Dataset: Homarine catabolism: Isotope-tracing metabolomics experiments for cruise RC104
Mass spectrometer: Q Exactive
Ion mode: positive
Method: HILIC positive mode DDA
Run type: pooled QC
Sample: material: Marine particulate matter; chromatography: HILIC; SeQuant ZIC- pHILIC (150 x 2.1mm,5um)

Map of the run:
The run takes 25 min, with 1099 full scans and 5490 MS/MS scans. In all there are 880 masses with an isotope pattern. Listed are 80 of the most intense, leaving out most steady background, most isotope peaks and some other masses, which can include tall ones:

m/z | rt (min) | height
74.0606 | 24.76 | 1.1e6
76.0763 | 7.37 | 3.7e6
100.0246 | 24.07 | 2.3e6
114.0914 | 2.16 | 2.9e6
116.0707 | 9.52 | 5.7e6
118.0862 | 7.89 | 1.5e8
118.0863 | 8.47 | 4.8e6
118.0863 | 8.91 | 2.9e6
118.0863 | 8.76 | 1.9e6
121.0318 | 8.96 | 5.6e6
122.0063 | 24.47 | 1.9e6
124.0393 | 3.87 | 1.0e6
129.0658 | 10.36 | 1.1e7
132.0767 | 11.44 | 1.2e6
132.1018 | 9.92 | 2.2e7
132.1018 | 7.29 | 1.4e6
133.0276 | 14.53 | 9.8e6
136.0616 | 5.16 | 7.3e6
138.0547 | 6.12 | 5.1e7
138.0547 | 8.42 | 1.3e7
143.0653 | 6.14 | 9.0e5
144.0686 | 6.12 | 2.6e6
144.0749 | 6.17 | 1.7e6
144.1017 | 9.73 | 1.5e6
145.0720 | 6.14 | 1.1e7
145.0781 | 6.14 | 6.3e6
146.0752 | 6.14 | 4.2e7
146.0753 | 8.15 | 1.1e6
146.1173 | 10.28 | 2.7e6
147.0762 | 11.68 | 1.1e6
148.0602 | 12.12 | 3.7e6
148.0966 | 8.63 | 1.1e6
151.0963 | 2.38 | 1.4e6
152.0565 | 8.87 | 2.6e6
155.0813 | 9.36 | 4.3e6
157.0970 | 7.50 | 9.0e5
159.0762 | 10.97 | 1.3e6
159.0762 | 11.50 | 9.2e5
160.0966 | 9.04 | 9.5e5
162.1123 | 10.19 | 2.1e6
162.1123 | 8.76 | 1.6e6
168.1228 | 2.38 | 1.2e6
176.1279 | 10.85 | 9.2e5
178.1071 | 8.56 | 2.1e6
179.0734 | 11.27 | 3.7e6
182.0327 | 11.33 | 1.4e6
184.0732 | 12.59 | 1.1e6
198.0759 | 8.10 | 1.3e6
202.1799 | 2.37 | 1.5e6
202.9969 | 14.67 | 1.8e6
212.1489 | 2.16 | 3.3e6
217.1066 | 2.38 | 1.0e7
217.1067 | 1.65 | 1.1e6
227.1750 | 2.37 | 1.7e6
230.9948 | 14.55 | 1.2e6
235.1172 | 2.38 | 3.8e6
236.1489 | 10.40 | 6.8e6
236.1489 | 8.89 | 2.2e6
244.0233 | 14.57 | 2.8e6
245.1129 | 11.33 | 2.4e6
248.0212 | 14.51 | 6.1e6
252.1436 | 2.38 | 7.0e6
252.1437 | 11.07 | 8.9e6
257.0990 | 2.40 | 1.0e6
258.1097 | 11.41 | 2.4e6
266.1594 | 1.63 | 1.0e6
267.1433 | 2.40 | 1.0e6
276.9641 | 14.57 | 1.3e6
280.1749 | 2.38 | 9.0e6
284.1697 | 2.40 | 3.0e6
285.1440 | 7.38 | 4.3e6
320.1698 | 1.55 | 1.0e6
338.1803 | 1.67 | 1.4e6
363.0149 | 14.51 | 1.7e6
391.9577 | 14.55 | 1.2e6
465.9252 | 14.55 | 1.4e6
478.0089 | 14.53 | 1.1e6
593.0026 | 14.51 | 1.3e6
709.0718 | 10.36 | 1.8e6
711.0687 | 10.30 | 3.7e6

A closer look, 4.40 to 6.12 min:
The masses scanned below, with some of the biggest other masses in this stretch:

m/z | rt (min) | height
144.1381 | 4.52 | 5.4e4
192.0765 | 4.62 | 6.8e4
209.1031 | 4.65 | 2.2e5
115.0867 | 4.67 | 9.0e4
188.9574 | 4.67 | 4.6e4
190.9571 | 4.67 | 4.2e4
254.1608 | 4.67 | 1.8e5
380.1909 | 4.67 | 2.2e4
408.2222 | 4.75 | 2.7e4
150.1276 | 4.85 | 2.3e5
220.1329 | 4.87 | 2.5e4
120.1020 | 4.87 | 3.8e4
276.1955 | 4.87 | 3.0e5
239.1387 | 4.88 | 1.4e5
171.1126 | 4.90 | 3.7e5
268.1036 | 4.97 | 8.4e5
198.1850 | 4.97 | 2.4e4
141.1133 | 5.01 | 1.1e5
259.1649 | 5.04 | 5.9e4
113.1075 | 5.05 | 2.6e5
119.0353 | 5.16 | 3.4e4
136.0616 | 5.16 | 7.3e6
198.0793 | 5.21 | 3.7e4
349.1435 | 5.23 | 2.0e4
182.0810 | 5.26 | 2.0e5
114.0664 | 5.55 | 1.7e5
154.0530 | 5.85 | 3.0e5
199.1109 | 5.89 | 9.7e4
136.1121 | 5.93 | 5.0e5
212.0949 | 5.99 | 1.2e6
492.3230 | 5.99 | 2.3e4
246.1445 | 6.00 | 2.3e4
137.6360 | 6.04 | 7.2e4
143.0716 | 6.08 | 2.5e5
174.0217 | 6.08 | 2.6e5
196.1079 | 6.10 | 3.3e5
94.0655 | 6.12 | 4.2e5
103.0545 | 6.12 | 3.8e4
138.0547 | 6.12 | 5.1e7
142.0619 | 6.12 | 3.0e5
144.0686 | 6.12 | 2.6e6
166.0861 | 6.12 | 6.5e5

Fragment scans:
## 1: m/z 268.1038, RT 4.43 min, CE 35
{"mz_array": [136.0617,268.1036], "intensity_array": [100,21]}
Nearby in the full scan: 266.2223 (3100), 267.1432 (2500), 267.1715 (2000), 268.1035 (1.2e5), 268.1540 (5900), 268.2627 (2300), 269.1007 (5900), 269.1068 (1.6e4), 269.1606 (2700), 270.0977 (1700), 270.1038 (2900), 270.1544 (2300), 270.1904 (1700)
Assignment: The ion is C10H14N5O4+. Confidence 0.95.
Annotated peaks:
- 136.0617 C5H6N5+
- 268.1036 precursor
Candidates for C10H13N5O4 [M+H]+, with the chance of each:
- 2-(hydroxymethyl)-5-(2-imino-1H-purin-9-yl)oxolane-3,4-diol, N=c1nc2c(c[nH]1)ncn2C1OC(CO)C(O)C1O 0.26
- 2-(6-aminopurin-9-yl)-5-methoxyoxolane-3,4-diol, COC1OC(n2cnc3c(N)ncnc32)C(O)C1O 0.09
- Adenosine, Nc1ncnc2c1ncn2C1OC(CO)C(O)C1O 0.09
- none of these 0.56

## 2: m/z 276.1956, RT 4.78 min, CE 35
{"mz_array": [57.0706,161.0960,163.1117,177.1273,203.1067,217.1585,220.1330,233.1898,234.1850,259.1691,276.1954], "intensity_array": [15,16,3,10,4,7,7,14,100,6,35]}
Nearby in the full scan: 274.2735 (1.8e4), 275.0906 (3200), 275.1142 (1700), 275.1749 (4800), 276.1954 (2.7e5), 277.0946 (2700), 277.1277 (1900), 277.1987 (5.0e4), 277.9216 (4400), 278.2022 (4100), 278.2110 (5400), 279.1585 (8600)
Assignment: The ion is C17H26NO2+. Confidence 0.99.
Annotated peaks:
- 57.0706 C4H9+
- 161.0960 C11H13O+
- 177.1273 C12H17O+ (C5H9NO lost)
- 203.1067 C13H15O2+ (C4H11N lost)
- 217.1585 C15H21O+ (C2H5NO lost)
- 220.1330 C13H18NO2+ (C4H8 lost)
- 233.1898 C16H25O+ (HNCO lost)
- 234.1850 C15H24NO+ (C2H2O lost)
- 259.1691 C17H23O2+ (NH3 lost)
- 276.1954 precursor

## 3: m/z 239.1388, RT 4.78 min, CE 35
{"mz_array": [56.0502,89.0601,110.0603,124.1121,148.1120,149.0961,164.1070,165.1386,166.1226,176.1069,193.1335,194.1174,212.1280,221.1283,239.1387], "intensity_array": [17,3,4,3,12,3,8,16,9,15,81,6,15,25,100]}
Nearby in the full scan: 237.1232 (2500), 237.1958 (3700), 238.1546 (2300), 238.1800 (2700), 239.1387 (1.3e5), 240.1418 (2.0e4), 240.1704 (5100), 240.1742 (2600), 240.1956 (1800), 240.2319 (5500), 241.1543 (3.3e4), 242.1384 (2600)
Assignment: The ion is C12H19N2O3+. Confidence 0.98. Likely class: Carboxylic acids and derivatives.
Annotated peaks:
- 56.0502 C3H6N+
- 110.0603 C6H8NO+
- 148.1120 C10H14N+ (C2H5NO3 lost)
- 164.1070 C10H14NO+ (C2H5NO2 lost)
- 165.1386 C10H17N2+ (C2H2O3 lost)
- 166.1226 C10H16NO+ (C2H3NO2 lost)
- 176.1069 C11H14NO+ (CH5NO2 lost)
- 193.1335 C11H17N2O+ (CH2O2 lost)
- 194.1174 C11H16NO2+ (CH3NO lost)
- 212.1280 C11H18NO3+ (HCN lost)
- 221.1283 C12H17N2O2+ (H2O lost)
- 239.1387 precursor

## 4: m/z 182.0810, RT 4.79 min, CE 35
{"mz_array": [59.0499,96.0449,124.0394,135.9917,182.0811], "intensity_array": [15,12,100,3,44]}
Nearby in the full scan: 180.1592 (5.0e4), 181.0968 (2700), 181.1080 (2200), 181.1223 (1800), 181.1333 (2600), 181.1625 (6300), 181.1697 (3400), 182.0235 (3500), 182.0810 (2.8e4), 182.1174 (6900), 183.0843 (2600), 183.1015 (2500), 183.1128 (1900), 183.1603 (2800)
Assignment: C9H12NO3+; most likely C9H11NO3 as [M+H]+. No structure assigned. Confidence 0.90. Likely class: Pyridines and derivatives.
Annotated peaks:
- 59.0499 C3H7O+
- 96.0449 C5H6NO+ (C4H6O2 lost)
- 124.0394 C6H6NO2+ (C3H6O lost)
- 182.0811 precursor
Candidates for C9H11NO3 [M+H]+, with the chance of each:
- 2-methoxyethyl pyridine-2-carboxylate, COCCOC(=O)c1ccccn1 0.19
- 3-hydroxypropyl pyridine-2-carboxylate, O=C(OCCCO)c1ccccn1 0.06
- none of these 0.75

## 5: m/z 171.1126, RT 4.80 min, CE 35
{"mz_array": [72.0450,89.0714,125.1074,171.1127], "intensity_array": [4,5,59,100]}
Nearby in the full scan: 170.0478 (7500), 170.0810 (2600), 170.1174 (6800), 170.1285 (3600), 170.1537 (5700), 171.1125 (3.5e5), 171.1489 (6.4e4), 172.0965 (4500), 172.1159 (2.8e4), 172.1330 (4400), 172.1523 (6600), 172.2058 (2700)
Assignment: C8H15N2O2+; most likely C8H14N2O2 as [M+H]+. No structure assigned. Confidence 0.85. Likely class: Carboxylic acids and derivatives.
Annotated peaks:
- 72.0450 C3H6NO+ (C5H9NO lost)
- 89.0714 C3H9N2O+ (C5H6O lost)
- 125.1074 C7H13N2+ (CH2O2 lost)
- 171.1127 precursor

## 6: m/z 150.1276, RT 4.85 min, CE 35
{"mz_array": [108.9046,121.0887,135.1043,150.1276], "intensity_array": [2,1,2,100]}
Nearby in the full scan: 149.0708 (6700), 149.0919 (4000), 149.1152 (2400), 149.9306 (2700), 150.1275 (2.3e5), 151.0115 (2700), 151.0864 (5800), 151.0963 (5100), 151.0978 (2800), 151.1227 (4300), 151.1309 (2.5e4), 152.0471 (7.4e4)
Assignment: The ion is C10H16N+. Confidence 0.97.
Annotated peaks:
- 121.0887 C8H11N+•
- 135.1043 C9H13N+•
- 150.1276 precursor

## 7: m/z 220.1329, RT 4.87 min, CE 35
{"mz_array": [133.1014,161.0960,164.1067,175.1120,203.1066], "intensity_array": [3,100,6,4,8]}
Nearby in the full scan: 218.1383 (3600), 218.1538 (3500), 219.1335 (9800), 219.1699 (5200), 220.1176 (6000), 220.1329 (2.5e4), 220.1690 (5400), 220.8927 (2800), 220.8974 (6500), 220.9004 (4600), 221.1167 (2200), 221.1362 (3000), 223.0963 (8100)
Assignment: The ion is C13H18NO2+. Confidence 0.98.
Annotated peaks:
- 161.0960 C11H13O+ (C2H5NO lost)
- 164.1067 C10H14NO+ (C3H4O lost)
- 203.1066 C13H15O2+ (NH3 lost)

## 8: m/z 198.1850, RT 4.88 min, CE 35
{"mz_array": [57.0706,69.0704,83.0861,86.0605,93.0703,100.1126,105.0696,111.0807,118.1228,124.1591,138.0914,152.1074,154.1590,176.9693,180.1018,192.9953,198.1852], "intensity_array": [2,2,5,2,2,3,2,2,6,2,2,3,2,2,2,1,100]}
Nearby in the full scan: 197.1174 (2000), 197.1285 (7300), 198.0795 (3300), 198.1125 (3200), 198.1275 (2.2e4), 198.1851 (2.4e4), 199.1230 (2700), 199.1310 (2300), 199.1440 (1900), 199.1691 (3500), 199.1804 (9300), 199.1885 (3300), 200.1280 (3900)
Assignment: The ion is C12H24NO+. Confidence 0.95.
Annotated peaks:
- 57.0706 C4H9+
- 69.0704 C5H9+
- 83.0861 C6H11+
- 86.0605 C4H8NO+
- 93.0703 C7H9+
- 100.1126 C6H14N+ (C6H10O lost)
- 105.0696 C8H9+
- 111.0807 C7H11O+ (C5H13N lost)
- 118.1228 C6H16NO+ (C6H8 lost)
- 154.1590 C10H20N+ (C2H4O lost)
- 198.1852 precursor
Candidates for C12H23NO [M+H]+, with the chance of each:
- Azacyclotridecan-2-one, O=C1CCCCCCCCCCCN1 0.29
- 6,6-dimethyl-1-(3-methylbutyl)piperidin-3-one, CC(C)CCN1CC(=O)CCC1(C)C 0.04
- none of these 0.67

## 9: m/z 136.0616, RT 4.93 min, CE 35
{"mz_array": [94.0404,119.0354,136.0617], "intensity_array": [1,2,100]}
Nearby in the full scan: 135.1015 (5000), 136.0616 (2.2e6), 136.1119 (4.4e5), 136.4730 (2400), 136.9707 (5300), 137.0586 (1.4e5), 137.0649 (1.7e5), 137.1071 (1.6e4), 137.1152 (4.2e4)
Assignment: The ion is C5H6N5+. Confidence 1.00.
Annotated peaks:
- 94.0404 C4H4N3+ (CH2N2 lost)
- 119.0354 C5H3N4+ (NH3 lost)
- 136.0617 precursor

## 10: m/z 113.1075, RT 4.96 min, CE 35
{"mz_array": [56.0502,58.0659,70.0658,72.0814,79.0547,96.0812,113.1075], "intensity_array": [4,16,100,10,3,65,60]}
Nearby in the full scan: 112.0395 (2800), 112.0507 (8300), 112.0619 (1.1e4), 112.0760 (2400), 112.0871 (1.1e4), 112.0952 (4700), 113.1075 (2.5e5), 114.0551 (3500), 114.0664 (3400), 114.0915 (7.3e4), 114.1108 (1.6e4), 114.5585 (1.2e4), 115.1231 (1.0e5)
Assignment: The ion is C6H13N2+. Confidence 1.00.
Annotated peaks:
- 56.0502 C3H6N+ (C3H7N lost)
- 58.0659 C3H8N+ (C3H5N lost)
- 70.0658 C4H8N+ (C2H5N lost)
- 72.0814 C4H10N+ (C2H3N lost)
- 96.0812 C6H10N+ (NH3 lost)
- 113.1075 precursor

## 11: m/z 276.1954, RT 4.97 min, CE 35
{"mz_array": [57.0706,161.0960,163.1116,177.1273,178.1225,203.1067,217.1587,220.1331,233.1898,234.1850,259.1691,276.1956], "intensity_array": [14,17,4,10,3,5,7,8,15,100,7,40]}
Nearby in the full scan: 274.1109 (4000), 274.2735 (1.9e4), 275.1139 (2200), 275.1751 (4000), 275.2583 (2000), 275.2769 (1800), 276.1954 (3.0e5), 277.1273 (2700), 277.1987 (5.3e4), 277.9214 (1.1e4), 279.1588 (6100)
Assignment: The ion is C17H26NO2+. Confidence 0.93.
Annotated peaks:
- 57.0706 C4H9+
- 161.0960 C11H13O+
- 177.1273 C12H17O+ (C5H9NO lost)
- 203.1067 C13H15O2+ (C4H11N lost)
- 217.1587 C15H21O+ (C2H5NO lost)
- 220.1331 C13H18NO2+ (C4H8 lost)
- 233.1898 C16H25O+ (HNCO lost)
- 234.1850 C15H24NO+ (C2H2O lost)
- 259.1691 C17H23O2+ (NH3 lost)
- 276.1956 precursor

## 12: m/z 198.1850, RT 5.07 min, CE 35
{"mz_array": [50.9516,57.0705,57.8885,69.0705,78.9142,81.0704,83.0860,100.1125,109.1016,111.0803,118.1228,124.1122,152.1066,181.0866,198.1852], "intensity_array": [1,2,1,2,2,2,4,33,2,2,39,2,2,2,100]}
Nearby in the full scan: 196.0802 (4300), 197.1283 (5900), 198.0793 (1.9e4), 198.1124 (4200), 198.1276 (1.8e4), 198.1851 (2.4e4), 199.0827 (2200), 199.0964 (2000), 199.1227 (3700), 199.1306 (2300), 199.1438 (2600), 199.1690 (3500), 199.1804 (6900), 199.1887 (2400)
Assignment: The ion is C12H24NO+. Confidence 0.99.
Annotated peaks:
- 57.0705 C4H9+
- 69.0705 C5H9+
- 81.0704 C6H9+
- 83.0860 C6H11+
- 100.1125 C6H14N+ (C6H10O lost)
- 109.1016 C8H13+ (C4H11NO lost)
- 118.1228 C6H16NO+ (C6H8 lost)
- 124.1122 C8H14N+ (C4H10O lost)
- 198.1852 precursor

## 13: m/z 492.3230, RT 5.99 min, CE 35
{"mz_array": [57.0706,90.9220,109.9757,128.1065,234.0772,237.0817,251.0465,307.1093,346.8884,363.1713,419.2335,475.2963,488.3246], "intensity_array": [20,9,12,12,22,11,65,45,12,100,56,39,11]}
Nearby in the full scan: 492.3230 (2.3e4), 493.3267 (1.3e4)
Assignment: C28H47NO4P+; most likely C28H43O4P as [M+NH4]+. No structure assigned.

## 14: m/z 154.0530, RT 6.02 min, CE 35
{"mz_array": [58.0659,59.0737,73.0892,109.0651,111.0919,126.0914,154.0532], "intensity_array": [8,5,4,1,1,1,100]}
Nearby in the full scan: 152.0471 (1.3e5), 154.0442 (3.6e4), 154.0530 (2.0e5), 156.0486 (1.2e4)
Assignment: Unknown.

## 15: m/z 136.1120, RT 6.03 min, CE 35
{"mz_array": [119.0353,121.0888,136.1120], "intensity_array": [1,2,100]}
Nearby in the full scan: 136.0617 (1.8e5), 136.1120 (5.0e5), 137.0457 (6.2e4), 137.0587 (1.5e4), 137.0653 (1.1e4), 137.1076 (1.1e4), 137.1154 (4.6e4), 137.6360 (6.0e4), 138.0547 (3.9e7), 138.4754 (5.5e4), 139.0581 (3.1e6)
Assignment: The ion is C9H14N+. This scan alone may not settle the call. Confidence 0.98.
Annotated peaks:
- 121.0888 C8H11N+•
- 136.1120 precursor

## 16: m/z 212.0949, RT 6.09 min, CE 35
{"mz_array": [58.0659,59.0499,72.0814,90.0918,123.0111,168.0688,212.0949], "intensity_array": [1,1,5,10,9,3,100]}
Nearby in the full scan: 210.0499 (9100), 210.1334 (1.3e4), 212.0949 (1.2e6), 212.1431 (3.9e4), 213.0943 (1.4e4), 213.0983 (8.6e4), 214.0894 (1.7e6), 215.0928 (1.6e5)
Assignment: The ion is C7H18NO4S+. Confidence 1.00. Likely class: Organic sulfonic acids and derivatives.
Annotated peaks:
- 58.0659 C3H8N+
- 59.0499 C3H7O+
- 72.0814 C4H10N+
- 90.0918 C4H12NO+
- 123.0111 C3H7O3S+ (C4H11NO lost)
- 168.0688 C5H14NO3S+ (C2H4O lost)
- 212.0949 precursor

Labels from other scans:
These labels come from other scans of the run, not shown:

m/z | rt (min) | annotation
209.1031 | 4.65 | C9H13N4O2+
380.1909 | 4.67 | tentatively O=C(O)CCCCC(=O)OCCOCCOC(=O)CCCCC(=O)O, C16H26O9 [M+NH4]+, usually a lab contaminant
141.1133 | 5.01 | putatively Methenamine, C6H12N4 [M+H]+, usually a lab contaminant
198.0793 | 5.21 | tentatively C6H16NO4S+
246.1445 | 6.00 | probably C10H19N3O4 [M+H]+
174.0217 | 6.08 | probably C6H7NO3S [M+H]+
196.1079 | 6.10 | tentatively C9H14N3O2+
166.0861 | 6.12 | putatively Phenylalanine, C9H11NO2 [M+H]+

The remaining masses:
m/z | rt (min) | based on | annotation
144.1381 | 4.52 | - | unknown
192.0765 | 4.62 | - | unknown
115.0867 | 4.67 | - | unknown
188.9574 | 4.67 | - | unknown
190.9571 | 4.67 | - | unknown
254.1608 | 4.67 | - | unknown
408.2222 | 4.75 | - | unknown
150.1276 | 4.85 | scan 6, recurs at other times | C10H16N+ (perhaps background, or a peak's tail)
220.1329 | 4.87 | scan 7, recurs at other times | C13H18NO2+ (perhaps background, or a peak's tail)
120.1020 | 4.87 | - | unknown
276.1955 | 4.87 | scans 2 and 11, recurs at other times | C17H26NO2+ (perhaps background, or a peak's tail)
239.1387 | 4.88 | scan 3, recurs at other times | C12H19N2O3+ (perhaps background, or a peak's tail)
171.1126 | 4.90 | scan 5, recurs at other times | probably C8H14N2O2 [M+H]+ (perhaps background, or a peak's tail)
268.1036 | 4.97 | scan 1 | C10H14N5O4+
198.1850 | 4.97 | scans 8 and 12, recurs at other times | C12H24NO+ (perhaps background, or a peak's tail)
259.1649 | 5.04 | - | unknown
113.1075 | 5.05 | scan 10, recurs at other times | C6H13N2+ (perhaps background, or a peak's tail)
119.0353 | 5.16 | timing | probably an in-source fragment of the molecule that gives 136.0616 (C5H6N5+)
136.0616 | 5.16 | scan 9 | C5H6N5+
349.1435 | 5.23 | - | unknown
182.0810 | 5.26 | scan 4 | probably C9H11NO3 [M+H]+
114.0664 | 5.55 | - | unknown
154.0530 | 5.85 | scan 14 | unknown
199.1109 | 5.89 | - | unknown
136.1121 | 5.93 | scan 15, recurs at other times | probably C9H14N+ (perhaps background, or a peak's tail)
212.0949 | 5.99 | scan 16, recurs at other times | C7H18NO4S+ (perhaps background, or a peak's tail)
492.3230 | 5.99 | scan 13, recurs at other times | probably C28H43O4P [M+NH4]+ (perhaps background, or a peak's tail)
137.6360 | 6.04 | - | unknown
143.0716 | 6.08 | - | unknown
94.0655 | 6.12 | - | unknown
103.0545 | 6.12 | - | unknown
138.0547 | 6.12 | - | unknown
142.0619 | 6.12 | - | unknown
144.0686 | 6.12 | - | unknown